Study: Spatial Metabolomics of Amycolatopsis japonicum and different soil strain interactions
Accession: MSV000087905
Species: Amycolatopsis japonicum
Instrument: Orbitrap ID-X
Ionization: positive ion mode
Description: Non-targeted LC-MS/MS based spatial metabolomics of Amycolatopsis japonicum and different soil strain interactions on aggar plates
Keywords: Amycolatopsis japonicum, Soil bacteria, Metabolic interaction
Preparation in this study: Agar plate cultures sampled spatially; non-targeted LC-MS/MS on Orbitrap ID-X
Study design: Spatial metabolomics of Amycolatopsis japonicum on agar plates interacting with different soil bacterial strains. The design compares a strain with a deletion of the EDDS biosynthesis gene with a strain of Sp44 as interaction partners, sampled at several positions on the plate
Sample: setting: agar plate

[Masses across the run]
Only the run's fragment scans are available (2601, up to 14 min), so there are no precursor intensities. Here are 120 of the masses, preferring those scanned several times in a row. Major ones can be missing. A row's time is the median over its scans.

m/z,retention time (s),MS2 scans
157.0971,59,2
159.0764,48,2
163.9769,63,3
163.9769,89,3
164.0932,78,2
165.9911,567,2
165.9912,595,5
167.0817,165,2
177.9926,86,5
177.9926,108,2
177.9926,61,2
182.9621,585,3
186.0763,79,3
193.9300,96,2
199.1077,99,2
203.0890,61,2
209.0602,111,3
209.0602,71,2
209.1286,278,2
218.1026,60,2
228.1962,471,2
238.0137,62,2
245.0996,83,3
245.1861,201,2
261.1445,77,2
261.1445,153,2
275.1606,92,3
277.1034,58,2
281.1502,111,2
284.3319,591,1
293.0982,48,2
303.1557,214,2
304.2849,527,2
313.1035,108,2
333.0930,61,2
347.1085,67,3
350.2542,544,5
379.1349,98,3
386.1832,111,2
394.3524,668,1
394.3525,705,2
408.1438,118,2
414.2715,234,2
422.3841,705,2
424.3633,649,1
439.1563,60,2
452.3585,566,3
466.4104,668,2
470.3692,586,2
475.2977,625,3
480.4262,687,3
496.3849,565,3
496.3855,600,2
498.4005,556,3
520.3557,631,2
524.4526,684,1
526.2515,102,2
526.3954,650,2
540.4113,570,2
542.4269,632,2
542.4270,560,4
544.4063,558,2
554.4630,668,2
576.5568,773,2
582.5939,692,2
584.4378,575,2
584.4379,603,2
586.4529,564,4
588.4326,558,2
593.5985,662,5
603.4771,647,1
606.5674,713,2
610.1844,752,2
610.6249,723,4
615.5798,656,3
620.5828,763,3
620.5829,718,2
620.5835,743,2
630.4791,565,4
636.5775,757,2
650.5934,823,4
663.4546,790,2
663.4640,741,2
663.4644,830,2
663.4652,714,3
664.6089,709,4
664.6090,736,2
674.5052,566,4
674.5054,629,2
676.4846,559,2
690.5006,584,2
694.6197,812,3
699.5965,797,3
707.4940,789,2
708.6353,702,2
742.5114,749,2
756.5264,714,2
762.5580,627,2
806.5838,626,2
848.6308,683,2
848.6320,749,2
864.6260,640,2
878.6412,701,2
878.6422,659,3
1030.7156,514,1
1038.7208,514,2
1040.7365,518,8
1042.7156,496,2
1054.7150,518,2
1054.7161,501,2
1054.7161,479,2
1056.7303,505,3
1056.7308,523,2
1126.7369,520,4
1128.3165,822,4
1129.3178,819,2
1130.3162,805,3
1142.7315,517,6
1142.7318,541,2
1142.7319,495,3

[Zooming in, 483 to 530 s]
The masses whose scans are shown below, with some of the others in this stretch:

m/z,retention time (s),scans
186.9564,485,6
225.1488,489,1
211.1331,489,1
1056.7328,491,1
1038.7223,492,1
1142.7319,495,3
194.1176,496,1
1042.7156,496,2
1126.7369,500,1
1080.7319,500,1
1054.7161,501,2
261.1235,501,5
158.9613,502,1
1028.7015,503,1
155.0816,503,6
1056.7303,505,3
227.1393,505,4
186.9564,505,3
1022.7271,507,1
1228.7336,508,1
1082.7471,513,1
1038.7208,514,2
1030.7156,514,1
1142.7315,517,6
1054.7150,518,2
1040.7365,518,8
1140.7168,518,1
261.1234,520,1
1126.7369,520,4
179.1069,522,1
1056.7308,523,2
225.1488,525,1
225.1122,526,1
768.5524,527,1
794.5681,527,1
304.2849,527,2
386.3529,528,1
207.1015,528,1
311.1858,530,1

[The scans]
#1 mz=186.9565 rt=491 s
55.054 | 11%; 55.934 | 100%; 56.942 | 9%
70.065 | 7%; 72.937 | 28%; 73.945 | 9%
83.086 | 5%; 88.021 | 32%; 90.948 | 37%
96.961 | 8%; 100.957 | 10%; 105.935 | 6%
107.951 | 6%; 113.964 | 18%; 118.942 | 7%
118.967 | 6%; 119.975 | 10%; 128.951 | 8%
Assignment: Likely inorganic or metal-containing ion. Confidence 0.80.

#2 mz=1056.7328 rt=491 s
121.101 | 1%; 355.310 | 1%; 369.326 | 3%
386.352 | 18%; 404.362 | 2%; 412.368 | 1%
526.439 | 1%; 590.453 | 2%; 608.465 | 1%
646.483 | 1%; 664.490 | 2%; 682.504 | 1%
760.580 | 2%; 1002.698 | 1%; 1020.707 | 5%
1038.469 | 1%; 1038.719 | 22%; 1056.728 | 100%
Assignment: Tentatively Amycin B, CNC(=N)NCCCC=CCCCC(C)CC(C)C1OC(=O)C(C)C(O)C=CC(C)C(O)CC(O)C(C)C(O)CCC(C)C(O)CC2(O)OC(CC(O)CC(O)CC(O)C(C)C(O)C=CC=CC1C)CC(O)C2O or a related isomer (C56H101N3O15, [M+H]+). Confidence 0.52.
Ranked candidates for C56H101N3O15 [M+H]+: Amycin B, CNC(=N)NCCCC=CCCCC(C)CC(C)C1OC(=O)C(C)C(O)C=CC(C)C(O)CC(O)C(C)C(O)CCC(C)C(O)CC2(O)OC(CC(O)CC(O)CC(O)C(C)C(O)C=CC=CC1C)CC(O)C2O, p=0.31; CN=C(N)NCCCC=CCCCC(C)CC(C)C1OC(=O)C(C)C(O)C=CC(C)C(O)C(C)C(O)C(C)C(O)CCCC(O)CC2(O)OC(CC(O)CC(O)CC(O)C(C)C(O)C=CC=CC1C)CC(O)C2O, p=0.14; none of these, p=0.55
Annotated peaks: 121.101 C9H13+; 355.310 C24H39N2+; 369.326 C25H41N2+; 386.352 C25H44N3+; 404.362 C25H46N3O+; 412.368 C27H46N3+; 590.453 C34H60N3O5+; 664.490 C37H66N3O7+; 1020.707 C56H98N3O13+ (2 H2O lost); 1038.719 C56H100N3O14+ (H2O lost); 1056.728 C56H102N3O15+ (precursor)

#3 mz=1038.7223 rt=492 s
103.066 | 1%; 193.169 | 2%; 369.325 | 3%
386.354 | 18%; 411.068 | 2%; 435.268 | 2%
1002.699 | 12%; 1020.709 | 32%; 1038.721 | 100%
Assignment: Elutes with scan 2, and the two masses fit one molecule, C56H101N3O15, as [M+H]+ there and [M+H-H2O]+ here. So this ion is probably C56H100N3O14+.
Annotated peaks: 369.325 C25H41N2+; 386.354 C27H46O+•; 1002.699 C56H96N3O12+ (2 H2O lost); 1020.709 C56H98N3O13+ (H2O lost); 1038.721 C56H100N3O14+ (precursor)

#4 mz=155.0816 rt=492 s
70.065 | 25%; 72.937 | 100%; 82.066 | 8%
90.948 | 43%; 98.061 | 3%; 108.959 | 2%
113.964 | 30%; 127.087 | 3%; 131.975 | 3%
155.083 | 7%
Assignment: Composition C7H11N2O2+; not identified further. Some main peaks are unassigned, so the spectrum may be mixed.

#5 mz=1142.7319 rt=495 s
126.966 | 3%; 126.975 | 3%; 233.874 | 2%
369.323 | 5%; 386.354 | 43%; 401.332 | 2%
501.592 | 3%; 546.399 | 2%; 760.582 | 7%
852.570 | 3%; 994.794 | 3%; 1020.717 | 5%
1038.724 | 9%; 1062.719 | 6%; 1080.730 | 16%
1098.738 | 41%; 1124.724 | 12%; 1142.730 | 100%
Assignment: Tentatively Niphimycin, CNC(=N)NCCCC=CCCCC(C)CC(C)C1OC(=O)C(C)C(O)C=CC(C)C(O)CC(O)C(C)C(O)CCC(C)C(O)CC2(O)OC(CC(OC(=O)CC(=O)O)CC(O)CC(O)C(C)C(O)C=CC=CC1C)CC(O)C2O or a related isomer (C59H103N3O18, [M+H]+). Confidence 0.51.
Ranked candidates for C59H103N3O18 [M+H]+: Niphimycin, CNC(=N)NCCCC=CCCCC(C)CC(C)C1OC(=O)C(C)C(O)C=CC(C)C(O)CC(O)C(C)C(O)CCC(C)C(O)CC2(O)OC(CC(OC(=O)CC(=O)O)CC(O)CC(O)C(C)C(O)C=CC=CC1C)CC(O)C2O, p=0.24; Scopafungin, CC(CCCC=CCCCN(C)C(=N)N)CC(C)C1OC(=O)C(C)C(O)C=CC(C)C(O)C(C)C(O)C(C)C(O)CCCC(O)CC2(O)OC(CC(OC(=O)CC(=O)O)CC(O)CC(O)C(C)C(O)C=CC=CC1C)CC(O)C2O, p=0.19; niphimycin C, CN=C(N)NCCCC=CCCCC(C)CC(C)C1OC(=O)C(C)C(O)C=CC(C)C(O)CC(O)C(C)C(O)CCC(C)C(O)CC2(O)OC(CC(O)CC(OC(=O)CC(=O)O)CC(O)C(C)C(O)C=CC=CC1C)CC(O)C2O, p=0.13; none of these, p=0.44
Annotated peaks: 760.582 C44H78N3O7+; 1062.719 C58H100N3O14+ (CH4O4 lost); 1080.730 C58H102N3O15+ (CH2O3 lost); 1098.738 C58H104N3O16+ (CO2 lost); 1142.730 C59H104N3O18+ (precursor)

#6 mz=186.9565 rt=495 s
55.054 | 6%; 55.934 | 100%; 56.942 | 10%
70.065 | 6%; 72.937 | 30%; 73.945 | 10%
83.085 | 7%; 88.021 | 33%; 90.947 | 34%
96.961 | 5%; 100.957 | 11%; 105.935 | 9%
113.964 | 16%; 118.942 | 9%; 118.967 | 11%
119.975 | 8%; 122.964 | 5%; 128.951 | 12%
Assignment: Likely inorganic or metal-containing ion. Confidence 0.80.

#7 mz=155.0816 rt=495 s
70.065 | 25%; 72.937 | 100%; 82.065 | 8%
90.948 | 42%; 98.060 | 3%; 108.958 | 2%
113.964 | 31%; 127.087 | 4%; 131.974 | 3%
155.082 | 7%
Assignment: Tentative composition C7H11N2O2+. Some main peaks are unassigned, so the spectrum may be mixed.

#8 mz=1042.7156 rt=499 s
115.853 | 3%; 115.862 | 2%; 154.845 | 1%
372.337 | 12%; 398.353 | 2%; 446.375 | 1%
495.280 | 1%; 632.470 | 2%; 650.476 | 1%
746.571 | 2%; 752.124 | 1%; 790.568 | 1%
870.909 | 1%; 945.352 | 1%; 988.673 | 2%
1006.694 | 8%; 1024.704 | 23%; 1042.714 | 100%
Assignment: Mass differences fit H2O to 1024.704, 2 H2O to 1006.694.

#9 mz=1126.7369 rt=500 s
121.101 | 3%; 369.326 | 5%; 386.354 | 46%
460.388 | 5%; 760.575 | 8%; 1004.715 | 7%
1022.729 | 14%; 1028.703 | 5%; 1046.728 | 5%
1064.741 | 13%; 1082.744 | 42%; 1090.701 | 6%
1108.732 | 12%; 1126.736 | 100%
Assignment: Mass differences fit CO2 to 1082.744. By mass alone: 121.101 C9H13+.

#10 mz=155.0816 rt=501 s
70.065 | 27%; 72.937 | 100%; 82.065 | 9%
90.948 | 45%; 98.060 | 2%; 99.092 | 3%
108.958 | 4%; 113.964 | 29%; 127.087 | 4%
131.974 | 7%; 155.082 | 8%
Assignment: Tentative composition C7H11N2O2+. Some main peaks are unassigned, so the spectrum may be mixed.

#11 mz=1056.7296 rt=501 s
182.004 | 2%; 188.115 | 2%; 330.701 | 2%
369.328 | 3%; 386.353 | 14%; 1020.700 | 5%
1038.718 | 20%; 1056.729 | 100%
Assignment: Tentatively Amycin B, CNC(=N)NCCCC=CCCCC(C)CC(C)C1OC(=O)C(C)C(O)C=CC(C)C(O)CC(O)C(C)C(O)CCC(C)C(O)CC2(O)OC(CC(O)CC(O)CC(O)C(C)C(O)C=CC=CC1C)CC(O)C2O or a related isomer (C56H101N3O15, [M+H]+). Confidence 0.51.
Ranked candidates for C56H101N3O15 [M+H]+: Amycin B, CNC(=N)NCCCC=CCCCC(C)CC(C)C1OC(=O)C(C)C(O)C=CC(C)C(O)CC(O)C(C)C(O)CCC(C)C(O)CC2(O)OC(CC(O)CC(O)CC(O)C(C)C(O)C=CC=CC1C)CC(O)C2O, p=0.31; CN=C(N)NCCCC=CCCCC(C)CC(C)C1OC(=O)C(C)C(O)C=CC(C)C(O)C(C)C(O)C(C)C(O)CCCC(O)CC2(O)OC(CC(O)CC(O)CC(O)C(C)C(O)C=CC=CC1C)CC(O)C2O, p=0.14; none of these, p=0.55
Annotated peaks: 386.353 C25H44N3+; 1038.718 C56H100N3O14+ (H2O lost); 1056.729 C56H102N3O15+ (precursor)

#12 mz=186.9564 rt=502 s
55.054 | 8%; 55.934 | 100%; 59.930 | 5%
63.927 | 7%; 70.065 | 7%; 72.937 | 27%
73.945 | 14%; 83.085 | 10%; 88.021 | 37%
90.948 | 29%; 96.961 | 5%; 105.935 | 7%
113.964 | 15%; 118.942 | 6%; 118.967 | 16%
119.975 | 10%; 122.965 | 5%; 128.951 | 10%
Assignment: Likely inorganic or metal-containing ion. Confidence 0.80.

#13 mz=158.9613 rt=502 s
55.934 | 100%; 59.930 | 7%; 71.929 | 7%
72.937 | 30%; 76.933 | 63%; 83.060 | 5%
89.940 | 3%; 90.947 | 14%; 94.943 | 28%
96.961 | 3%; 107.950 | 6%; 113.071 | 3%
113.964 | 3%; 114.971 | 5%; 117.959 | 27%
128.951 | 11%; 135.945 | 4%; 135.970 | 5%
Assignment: Likely salt cluster ion. Confidence 0.80.

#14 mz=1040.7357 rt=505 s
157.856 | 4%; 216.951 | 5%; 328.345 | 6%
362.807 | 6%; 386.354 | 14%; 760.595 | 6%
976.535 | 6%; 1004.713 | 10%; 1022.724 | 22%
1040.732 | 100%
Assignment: Mass differences fit H2O to 1022.724, 2 H2O to 1004.713.

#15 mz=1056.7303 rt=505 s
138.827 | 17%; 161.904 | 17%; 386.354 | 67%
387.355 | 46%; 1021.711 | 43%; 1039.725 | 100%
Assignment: Tentative composition C56H102N3O15+. Confidence 0.60.
Annotated peaks: 1039.725 C56H101N3O14+•

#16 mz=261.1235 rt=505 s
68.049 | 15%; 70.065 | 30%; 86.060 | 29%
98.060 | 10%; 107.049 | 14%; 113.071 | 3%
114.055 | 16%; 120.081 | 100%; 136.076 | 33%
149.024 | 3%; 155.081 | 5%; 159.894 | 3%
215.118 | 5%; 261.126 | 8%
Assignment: Composition C14H17N2O3+; not identified further. Confidence 1.00. Likely class: Carboxylic acids and derivatives.
Annotated peaks: 68.049 C4H6N+; 70.065 C4H8N+; 86.060 C4H8NO+; 98.060 C5H8NO+; 107.049 C7H7O+; 114.055 C5H8NO2+; 120.081 C8H10N+; 136.076 C8H10NO+; 155.081 C7H11N2O2+; 215.118 C13H15N2O+ (CH2O2 lost); 261.126 C14H17N2O3+ (precursor)

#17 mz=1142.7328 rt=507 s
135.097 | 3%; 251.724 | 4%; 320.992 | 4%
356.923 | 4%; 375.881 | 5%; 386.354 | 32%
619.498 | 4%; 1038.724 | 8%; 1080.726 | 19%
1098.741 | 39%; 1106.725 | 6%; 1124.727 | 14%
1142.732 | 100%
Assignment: Tentatively Niphimycin, CNC(=N)NCCCC=CCCCC(C)CC(C)C1OC(=O)C(C)C(O)C=CC(C)C(O)CC(O)C(C)C(O)CCC(C)C(O)CC2(O)OC(CC(OC(=O)CC(=O)O)CC(O)CC(O)C(C)C(O)C=CC=CC1C)CC(O)C2O or a related isomer (C59H103N3O18, [M+H]+). Confidence 0.51. Likely class: Macrolides and analogues.
Ranked candidates for C59H103N3O18 [M+H]+: Niphimycin, CNC(=N)NCCCC=CCCCC(C)CC(C)C1OC(=O)C(C)C(O)C=CC(C)C(O)CC(O)C(C)C(O)CCC(C)C(O)CC2(O)OC(CC(OC(=O)CC(=O)O)CC(O)CC(O)C(C)C(O)C=CC=CC1C)CC(O)C2O, p=0.23; Scopafungin, CC(CCCC=CCCCN(C)C(=N)N)CC(C)C1OC(=O)C(C)C(O)C=CC(C)C(O)C(C)C(O)C(C)C(O)CCCC(O)CC2(O)OC(CC(OC(=O)CC(=O)O)CC(O)CC(O)C(C)C(O)C=CC=CC1C)CC(O)C2O, p=0.19; niphimycin C, CN=C(N)NCCCC=CCCCC(C)CC(C)C1OC(=O)C(C)C(O)C=CC(C)C(O)CC(O)C(C)C(O)CCC(C)C(O)CC2(O)OC(CC(O)CC(OC(=O)CC(=O)O)CC(O)C(C)C(O)C=CC=CC1C)CC(O)C2O, p=0.13; none of these, p=0.45
Annotated peaks: 386.354 C27H46O+•; 1098.741 C58H104N3O16+ (CO2 lost); 1142.732 C59H104N3O18+ (precursor)

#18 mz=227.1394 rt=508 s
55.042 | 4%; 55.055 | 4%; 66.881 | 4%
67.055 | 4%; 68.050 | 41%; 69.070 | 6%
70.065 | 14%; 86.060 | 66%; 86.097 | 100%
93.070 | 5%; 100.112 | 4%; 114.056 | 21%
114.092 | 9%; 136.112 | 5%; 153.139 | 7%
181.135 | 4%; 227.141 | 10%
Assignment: [M+H]+ of C11H18N2O3; probably cyclo(L-Leu-L-4-Hyp), CC(C)CC1NC(=O)C2CC(O)CN2C1=O or a near isomer. Confidence 0.71. Likely class: Carboxylic acids and derivatives.
Ranked candidates for C11H18N2O3 [M+H]+: cyclo(L-Leu-L-4-Hyp), CC(C)CC1NC(=O)C2CC(O)CN2C1=O, p=0.43; CC(C)CC1NC(=O)C2C(O)CCN2C1=O, p=0.26; CCC(C)C1NC(=O)C2C(O)CCN2C1=O, p=0.05; CCC(C)C1NC(=O)C2CCC(O)N2C1=O, p=0.04; CC(C)CC1N=C(O)C2CCC(O)N2C1=O, p=0.03; none of these, p=0.19
Annotated peaks: 67.055 C5H7+; 68.050 C4H6N+; 69.070 C5H9+; 70.065 C4H8N+; 86.060 C4H8NO+; 86.097 C5H12N+; 93.070 C7H9+; 100.112 C6H14N+; 114.056 C5H8NO2+; 114.092 C6H12NO+; 136.112 C9H14N+ (C2H5NO3 lost); 153.139 C9H17N2+ (C2H2O3 lost); 227.141 C11H19N2O3+ (precursor)

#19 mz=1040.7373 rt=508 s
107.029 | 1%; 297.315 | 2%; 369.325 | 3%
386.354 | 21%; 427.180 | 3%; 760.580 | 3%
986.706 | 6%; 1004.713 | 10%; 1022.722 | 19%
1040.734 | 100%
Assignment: Mass differences fit H2O to 1022.722, 2 H2O to 1004.713.

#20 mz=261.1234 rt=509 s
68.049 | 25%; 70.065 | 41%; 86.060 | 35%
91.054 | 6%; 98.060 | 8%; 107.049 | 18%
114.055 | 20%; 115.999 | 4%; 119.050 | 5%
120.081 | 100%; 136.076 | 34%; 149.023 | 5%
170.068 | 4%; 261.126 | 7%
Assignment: Composition C14H17N2O3+; not identified further. Confidence 1.00. Likely class: Carboxylic acids and derivatives.
Annotated peaks: 68.049 C4H6N+; 70.065 C4H8N+; 86.060 C4H8NO+; 91.054 C7H7+; 98.060 C5H8NO+; 107.049 C7H7O+; 114.055 C5H8NO2+; 119.050 C8H7O+; 120.081 C8H10N+; 136.076 C8H10NO+; 149.023 C8H5O3+; 261.126 C14H17N2O3+ (precursor)

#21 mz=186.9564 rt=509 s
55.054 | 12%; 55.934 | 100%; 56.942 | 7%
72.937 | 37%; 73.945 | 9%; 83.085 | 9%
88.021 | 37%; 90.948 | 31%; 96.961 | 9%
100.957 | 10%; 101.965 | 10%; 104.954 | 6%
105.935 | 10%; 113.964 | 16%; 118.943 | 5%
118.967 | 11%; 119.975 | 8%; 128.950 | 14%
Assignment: Likely inorganic or metal-containing ion. Confidence 0.80.

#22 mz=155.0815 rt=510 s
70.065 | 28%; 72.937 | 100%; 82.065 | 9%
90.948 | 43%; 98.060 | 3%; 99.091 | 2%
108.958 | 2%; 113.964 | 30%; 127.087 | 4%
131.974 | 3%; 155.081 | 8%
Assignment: Composition C7H11N2O2+; not identified further. Some main peaks are unassigned, so the spectrum may be mixed.

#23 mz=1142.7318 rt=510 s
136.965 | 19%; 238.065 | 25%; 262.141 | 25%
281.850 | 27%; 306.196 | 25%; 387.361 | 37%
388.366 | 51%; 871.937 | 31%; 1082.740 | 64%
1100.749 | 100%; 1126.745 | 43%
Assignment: Ion C59H104N3O18+, likely [M+H]+ of C59H103N3O18; structure open.

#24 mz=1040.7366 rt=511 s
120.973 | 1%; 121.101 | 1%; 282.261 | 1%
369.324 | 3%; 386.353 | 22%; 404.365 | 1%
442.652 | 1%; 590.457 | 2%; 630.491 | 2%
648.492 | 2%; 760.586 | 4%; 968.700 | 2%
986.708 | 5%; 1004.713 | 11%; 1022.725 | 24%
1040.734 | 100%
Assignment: Mass differences fit H2O to 1022.725, 2 H2O to 1004.713. By mass alone: 121.101 C9H13+.

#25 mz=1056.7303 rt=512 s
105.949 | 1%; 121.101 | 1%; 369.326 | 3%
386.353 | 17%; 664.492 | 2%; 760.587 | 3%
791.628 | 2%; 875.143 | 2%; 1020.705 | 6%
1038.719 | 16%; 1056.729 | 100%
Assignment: Tentatively Amycin B, CNC(=N)NCCCC=CCCCC(C)CC(C)C1OC(=O)C(C)C(O)C=CC(C)C(O)CC(O)C(C)C(O)CCC(C)C(O)CC2(O)OC(CC(O)CC(O)CC(O)C(C)C(O)C=CC=CC1C)CC(O)C2O or a related isomer (C56H101N3O15, [M+H]+). Confidence 0.52.
Ranked candidates for C56H101N3O15 [M+H]+: Amycin B, CNC(=N)NCCCC=CCCCC(C)CC(C)C1OC(=O)C(C)C(O)C=CC(C)C(O)CC(O)C(C)C(O)CCC(C)C(O)CC2(O)OC(CC(O)CC(O)CC(O)C(C)C(O)C=CC=CC1C)CC(O)C2O, p=0.31; CN=C(N)NCCCC=CCCCC(C)CC(C)C1OC(=O)C(C)C(O)C=CC(C)C(O)C(C)C(O)C(C)C(O)CCCC(O)CC2(O)OC(CC(O)CC(O)CC(O)C(C)C(O)C=CC=CC1C)CC(O)C2O, p=0.14; none of these, p=0.55
Annotated peaks: 121.101 C9H13+; 369.326 C25H41N2+; 386.353 C25H44N3+; 791.628 C47H85NO8+•; 1038.719 C56H100N3O14+ (H2O lost); 1056.729 C56H102N3O15+ (precursor)

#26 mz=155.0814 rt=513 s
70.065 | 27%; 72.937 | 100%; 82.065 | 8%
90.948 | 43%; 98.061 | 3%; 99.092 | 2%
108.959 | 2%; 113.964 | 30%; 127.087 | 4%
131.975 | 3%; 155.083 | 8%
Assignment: Tentative composition C7H11N2O2+. Some main peaks are unassigned, so the spectrum may be mixed.

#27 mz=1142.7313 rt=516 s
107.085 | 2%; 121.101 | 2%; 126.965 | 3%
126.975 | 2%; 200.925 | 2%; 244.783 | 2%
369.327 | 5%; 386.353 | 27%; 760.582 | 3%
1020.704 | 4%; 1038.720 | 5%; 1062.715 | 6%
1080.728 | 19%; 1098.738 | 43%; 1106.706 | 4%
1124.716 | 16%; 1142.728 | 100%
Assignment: Tentatively Niphimycin, CNC(=N)NCCCC=CCCCC(C)CC(C)C1OC(=O)C(C)C(O)C=CC(C)C(O)CC(O)C(C)C(O)CCC(C)C(O)CC2(O)OC(CC(OC(=O)CC(=O)O)CC(O)CC(O)C(C)C(O)C=CC=CC1C)CC(O)C2O or a related isomer (C59H103N3O18, [M+H]+). Confidence 0.51. Likely class: Macrolides and analogues.
Ranked candidates for C59H103N3O18 [M+H]+: Niphimycin, CNC(=N)NCCCC=CCCCC(C)CC(C)C1OC(=O)C(C)C(O)C=CC(C)C(O)CC(O)C(C)C(O)CCC(C)C(O)CC2(O)OC(CC(OC(=O)CC(=O)O)CC(O)CC(O)C(C)C(O)C=CC=CC1C)CC(O)C2O, p=0.24; Scopafungin, CC(CCCC=CCCCN(C)C(=N)N)CC(C)C1OC(=O)C(C)C(O)C=CC(C)C(O)C(C)C(O)C(C)C(O)CCCC(O)CC2(O)OC(CC(OC(=O)CC(=O)O)CC(O)CC(O)C(C)C(O)C=CC=CC1C)CC(O)C2O, p=0.19; niphimycin C, CN=C(N)NCCCC=CCCCC(C)CC(C)C1OC(=O)C(C)C(O)C=CC(C)C(O)CC(O)C(C)C(O)CCC(C)C(O)CC2(O)OC(CC(O)CC(OC(=O)CC(=O)O)CC(O)C(C)C(O)C=CC=CC1C)CC(O)C2O, p=0.13; none of these, p=0.44
Annotated peaks: 107.085 C8H11+; 369.327 C25H41N2+; 386.353 C25H44N3+; 760.582 C44H78N3O7+; 1038.720 C56H100N3O14+; 1062.715 C55H102N2O17+•; 1080.728 C58H102N3O15+ (CH2O3 lost); 1098.738 C58H104N3O16+ (CO2 lost); 1106.706 C59H100N3O16+ (2 H2O lost); 1124.716 C59H102N3O17+ (H2O lost); 1142.728 C59H104N3O18+ (precursor)

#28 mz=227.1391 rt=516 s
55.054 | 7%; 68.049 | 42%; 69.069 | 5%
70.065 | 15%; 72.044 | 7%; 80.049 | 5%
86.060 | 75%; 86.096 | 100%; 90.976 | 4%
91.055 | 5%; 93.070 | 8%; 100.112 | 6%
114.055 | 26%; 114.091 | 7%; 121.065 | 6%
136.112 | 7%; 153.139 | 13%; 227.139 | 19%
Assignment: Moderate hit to cyclo(L-Leu-L-4-Hyp), C(C(C)C)C1NC(=O)C2CC(O)CN2C1=O; C11H18N2O3 as [M+H]+. The formula is firmer than the structure. (Organic acids and derivatives / Carboxylic acids and derivatives).
Annotated peaks: 68.049 C4H6N+; 69.069 C5H9+; 70.065 C4H8N+; 72.044 C3H6NO+; 80.049 C5H6N+; 86.060 C4H8NO+; 86.096 C5H12N+; 93.070 C7H9+; 114.055 C5H8NO2+; 114.091 C6H12NO+; 136.112 C9H14N+ (C2H5NO3 lost); 153.139 C9H17N2+ (C2H2O3 lost); 227.139 C11H19N2O3+ (precursor)

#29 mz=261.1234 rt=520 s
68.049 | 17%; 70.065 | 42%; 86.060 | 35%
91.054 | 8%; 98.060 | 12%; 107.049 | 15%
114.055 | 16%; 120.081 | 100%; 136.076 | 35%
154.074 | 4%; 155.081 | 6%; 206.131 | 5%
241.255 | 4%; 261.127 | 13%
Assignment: Composition C14H17N2O3+; not identified further. Confidence 1.00. Likely class: Carboxylic acids and derivatives.
Annotated peaks: 68.049 C4H6N+; 70.065 C4H8N+; 86.060 C4H8NO+; 91.054 C7H7+; 98.060 C5H8NO+; 107.049 C7H7O+; 114.055 C5H8NO2+; 120.081 C8H10N+; 136.076 C8H10NO+; 155.081 C7H11N2O2+

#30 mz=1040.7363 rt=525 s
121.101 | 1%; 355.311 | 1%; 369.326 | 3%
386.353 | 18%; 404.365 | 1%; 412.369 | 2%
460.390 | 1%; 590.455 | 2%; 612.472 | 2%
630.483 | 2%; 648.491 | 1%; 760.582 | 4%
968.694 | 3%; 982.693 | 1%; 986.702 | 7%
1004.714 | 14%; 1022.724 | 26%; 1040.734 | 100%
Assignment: Mass differences fit H2O to 1022.724, 2 H2O to 1004.714, 3 H2O to 986.702. By mass alone: 121.101 C9H13+.

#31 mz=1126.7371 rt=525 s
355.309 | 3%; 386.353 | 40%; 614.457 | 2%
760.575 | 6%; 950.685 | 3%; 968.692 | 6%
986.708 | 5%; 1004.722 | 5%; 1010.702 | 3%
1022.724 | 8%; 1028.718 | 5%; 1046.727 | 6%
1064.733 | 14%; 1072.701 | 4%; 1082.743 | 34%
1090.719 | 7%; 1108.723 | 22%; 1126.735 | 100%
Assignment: Mass differences fit H2O to 1108.723, CO2 to 1082.743, 3 H2O to 1072.701.

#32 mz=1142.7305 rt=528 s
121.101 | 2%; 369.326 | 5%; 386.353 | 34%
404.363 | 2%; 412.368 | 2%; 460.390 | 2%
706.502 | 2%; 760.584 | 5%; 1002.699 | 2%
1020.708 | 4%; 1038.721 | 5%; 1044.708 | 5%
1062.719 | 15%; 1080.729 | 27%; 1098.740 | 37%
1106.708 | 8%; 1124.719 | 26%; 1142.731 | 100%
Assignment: Tentatively Niphimycin, CNC(=N)NCCCC=CCCCC(C)CC(C)C1OC(=O)C(C)C(O)C=CC(C)C(O)CC(O)C(C)C(O)CCC(C)C(O)CC2(O)OC(CC(OC(=O)CC(=O)O)CC(O)CC(O)C(C)C(O)C=CC=CC1C)CC(O)C2O or a related isomer (C59H103N3O18, [M+H]+). Confidence 0.51. Likely class: Macrolides and analogues.
Ranked candidates for C59H103N3O18 [M+H]+: Niphimycin, CNC(=N)NCCCC=CCCCC(C)CC(C)C1OC(=O)C(C)C(O)C=CC(C)C(O)CC(O)C(C)C(O)CCC(C)C(O)CC2(O)OC(CC(OC(=O)CC(=O)O)CC(O)CC(O)C(C)C(O)C=CC=CC1C)CC(O)C2O, p=0.24; Scopafungin, CC(CCCC=CCCCN(C)C(=N)N)CC(C)C1OC(=O)C(C)C(O)C=CC(C)C(O)C(C)C(O)C(C)C(O)CCCC(O)CC2(O)OC(CC(OC(=O)CC(=O)O)CC(O)CC(O)C(C)C(O)C=CC=CC1C)CC(O)C2O, p=0.19; niphimycin C, CN=C(N)NCCCC=CCCCC(C)CC(C)C1OC(=O)C(C)C(O)C=CC(C)C(O)CC(O)C(C)C(O)CCC(C)C(O)CC2(O)OC(CC(O)CC(OC(=O)CC(=O)O)CC(O)C(C)C(O)C=CC=CC1C)CC(O)C2O, p=0.13; none of these, p=0.44
Annotated peaks: 121.101 C9H13+; 369.326 C25H41N2+; 386.353 C25H44N3+; 404.363 C25H46N3O+; 412.368 C27H46N3+; 460.390 C28H50N3O2+; 1002.699 C56H96N3O12+; 1020.708 C56H98N3O13+; 1038.721 C56H100N3O14+; 1044.708 C58H98N3O13+; 1062.719 C58H100N3O14+ (CH4O4 lost); 1080.729 C58H102N3O15+ (CH2O3 lost); 1098.740 C58H104N3O16+ (CO2 lost); 1106.708 C59H100N3O16+ (2 H2O lost); 1124.719 C59H102N3O17+ (H2O lost); 1142.731 C59H104N3O18+ (precursor)

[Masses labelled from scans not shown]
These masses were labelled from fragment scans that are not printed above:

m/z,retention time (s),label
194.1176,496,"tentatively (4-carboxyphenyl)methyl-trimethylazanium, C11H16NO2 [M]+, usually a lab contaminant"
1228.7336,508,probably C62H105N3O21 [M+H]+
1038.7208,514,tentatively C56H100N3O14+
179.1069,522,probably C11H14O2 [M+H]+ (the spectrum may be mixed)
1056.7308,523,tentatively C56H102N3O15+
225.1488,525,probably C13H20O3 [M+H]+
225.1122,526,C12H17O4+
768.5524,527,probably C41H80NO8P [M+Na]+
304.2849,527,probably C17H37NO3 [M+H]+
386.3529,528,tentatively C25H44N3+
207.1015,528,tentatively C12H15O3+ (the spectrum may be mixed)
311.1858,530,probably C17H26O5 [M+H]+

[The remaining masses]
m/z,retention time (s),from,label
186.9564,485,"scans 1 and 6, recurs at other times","probably an inorganic or metal-containing ion (perhaps background, or a peak's tail)"
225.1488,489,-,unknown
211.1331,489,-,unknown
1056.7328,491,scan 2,"tentatively Amycin B or an isomer, C56H101N3O15 [M+H]+"
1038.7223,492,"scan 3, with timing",probably [M+H-H2O]+ of the molecule that gives 1056.7328 (tentatively Amycin B or an isomer)
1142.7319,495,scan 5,"tentatively Niphimycin or an isomer, C59H103N3O18 [M+H]+"
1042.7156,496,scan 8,unknown
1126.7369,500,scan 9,unknown
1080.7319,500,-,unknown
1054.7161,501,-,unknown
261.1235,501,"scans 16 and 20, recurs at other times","C14H17N2O3+ (perhaps background, or a peak's tail)"
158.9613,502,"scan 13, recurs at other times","probably a salt cluster ion (perhaps background, or a peak's tail)"
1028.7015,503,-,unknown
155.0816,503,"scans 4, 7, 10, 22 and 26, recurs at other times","probably C7H11N2O2+ (the spectrum may be mixed) (perhaps background, or a peak's tail)"
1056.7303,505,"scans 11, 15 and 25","tentatively Amycin B or an isomer, C56H101N3O15 [M+H]+"
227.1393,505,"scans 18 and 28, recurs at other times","likely cyclo(L-Leu-L-4-Hyp) or an isomer, C11H18N2O3 [M+H]+ (perhaps background, or a peak's tail)"
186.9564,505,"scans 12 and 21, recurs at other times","probably an inorganic or metal-containing ion (perhaps background, or a peak's tail)"
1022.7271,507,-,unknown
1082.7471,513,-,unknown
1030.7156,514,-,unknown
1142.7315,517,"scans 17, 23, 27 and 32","tentatively Niphimycin or an isomer, C59H103N3O18 [M+H]+"
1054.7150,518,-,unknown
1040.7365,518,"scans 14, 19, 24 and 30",unknown
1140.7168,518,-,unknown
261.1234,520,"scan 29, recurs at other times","C14H17N2O3+ (perhaps background, or a peak's tail)"
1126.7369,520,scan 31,unknown
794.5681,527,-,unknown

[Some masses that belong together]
- At 491 s, 2 masses probably come from one molecule, tentatively Amycin B or an isomer (C56H101N3O15): 1056.7328 [M+H]+ and 1038.7223 [M+H-H2O]+.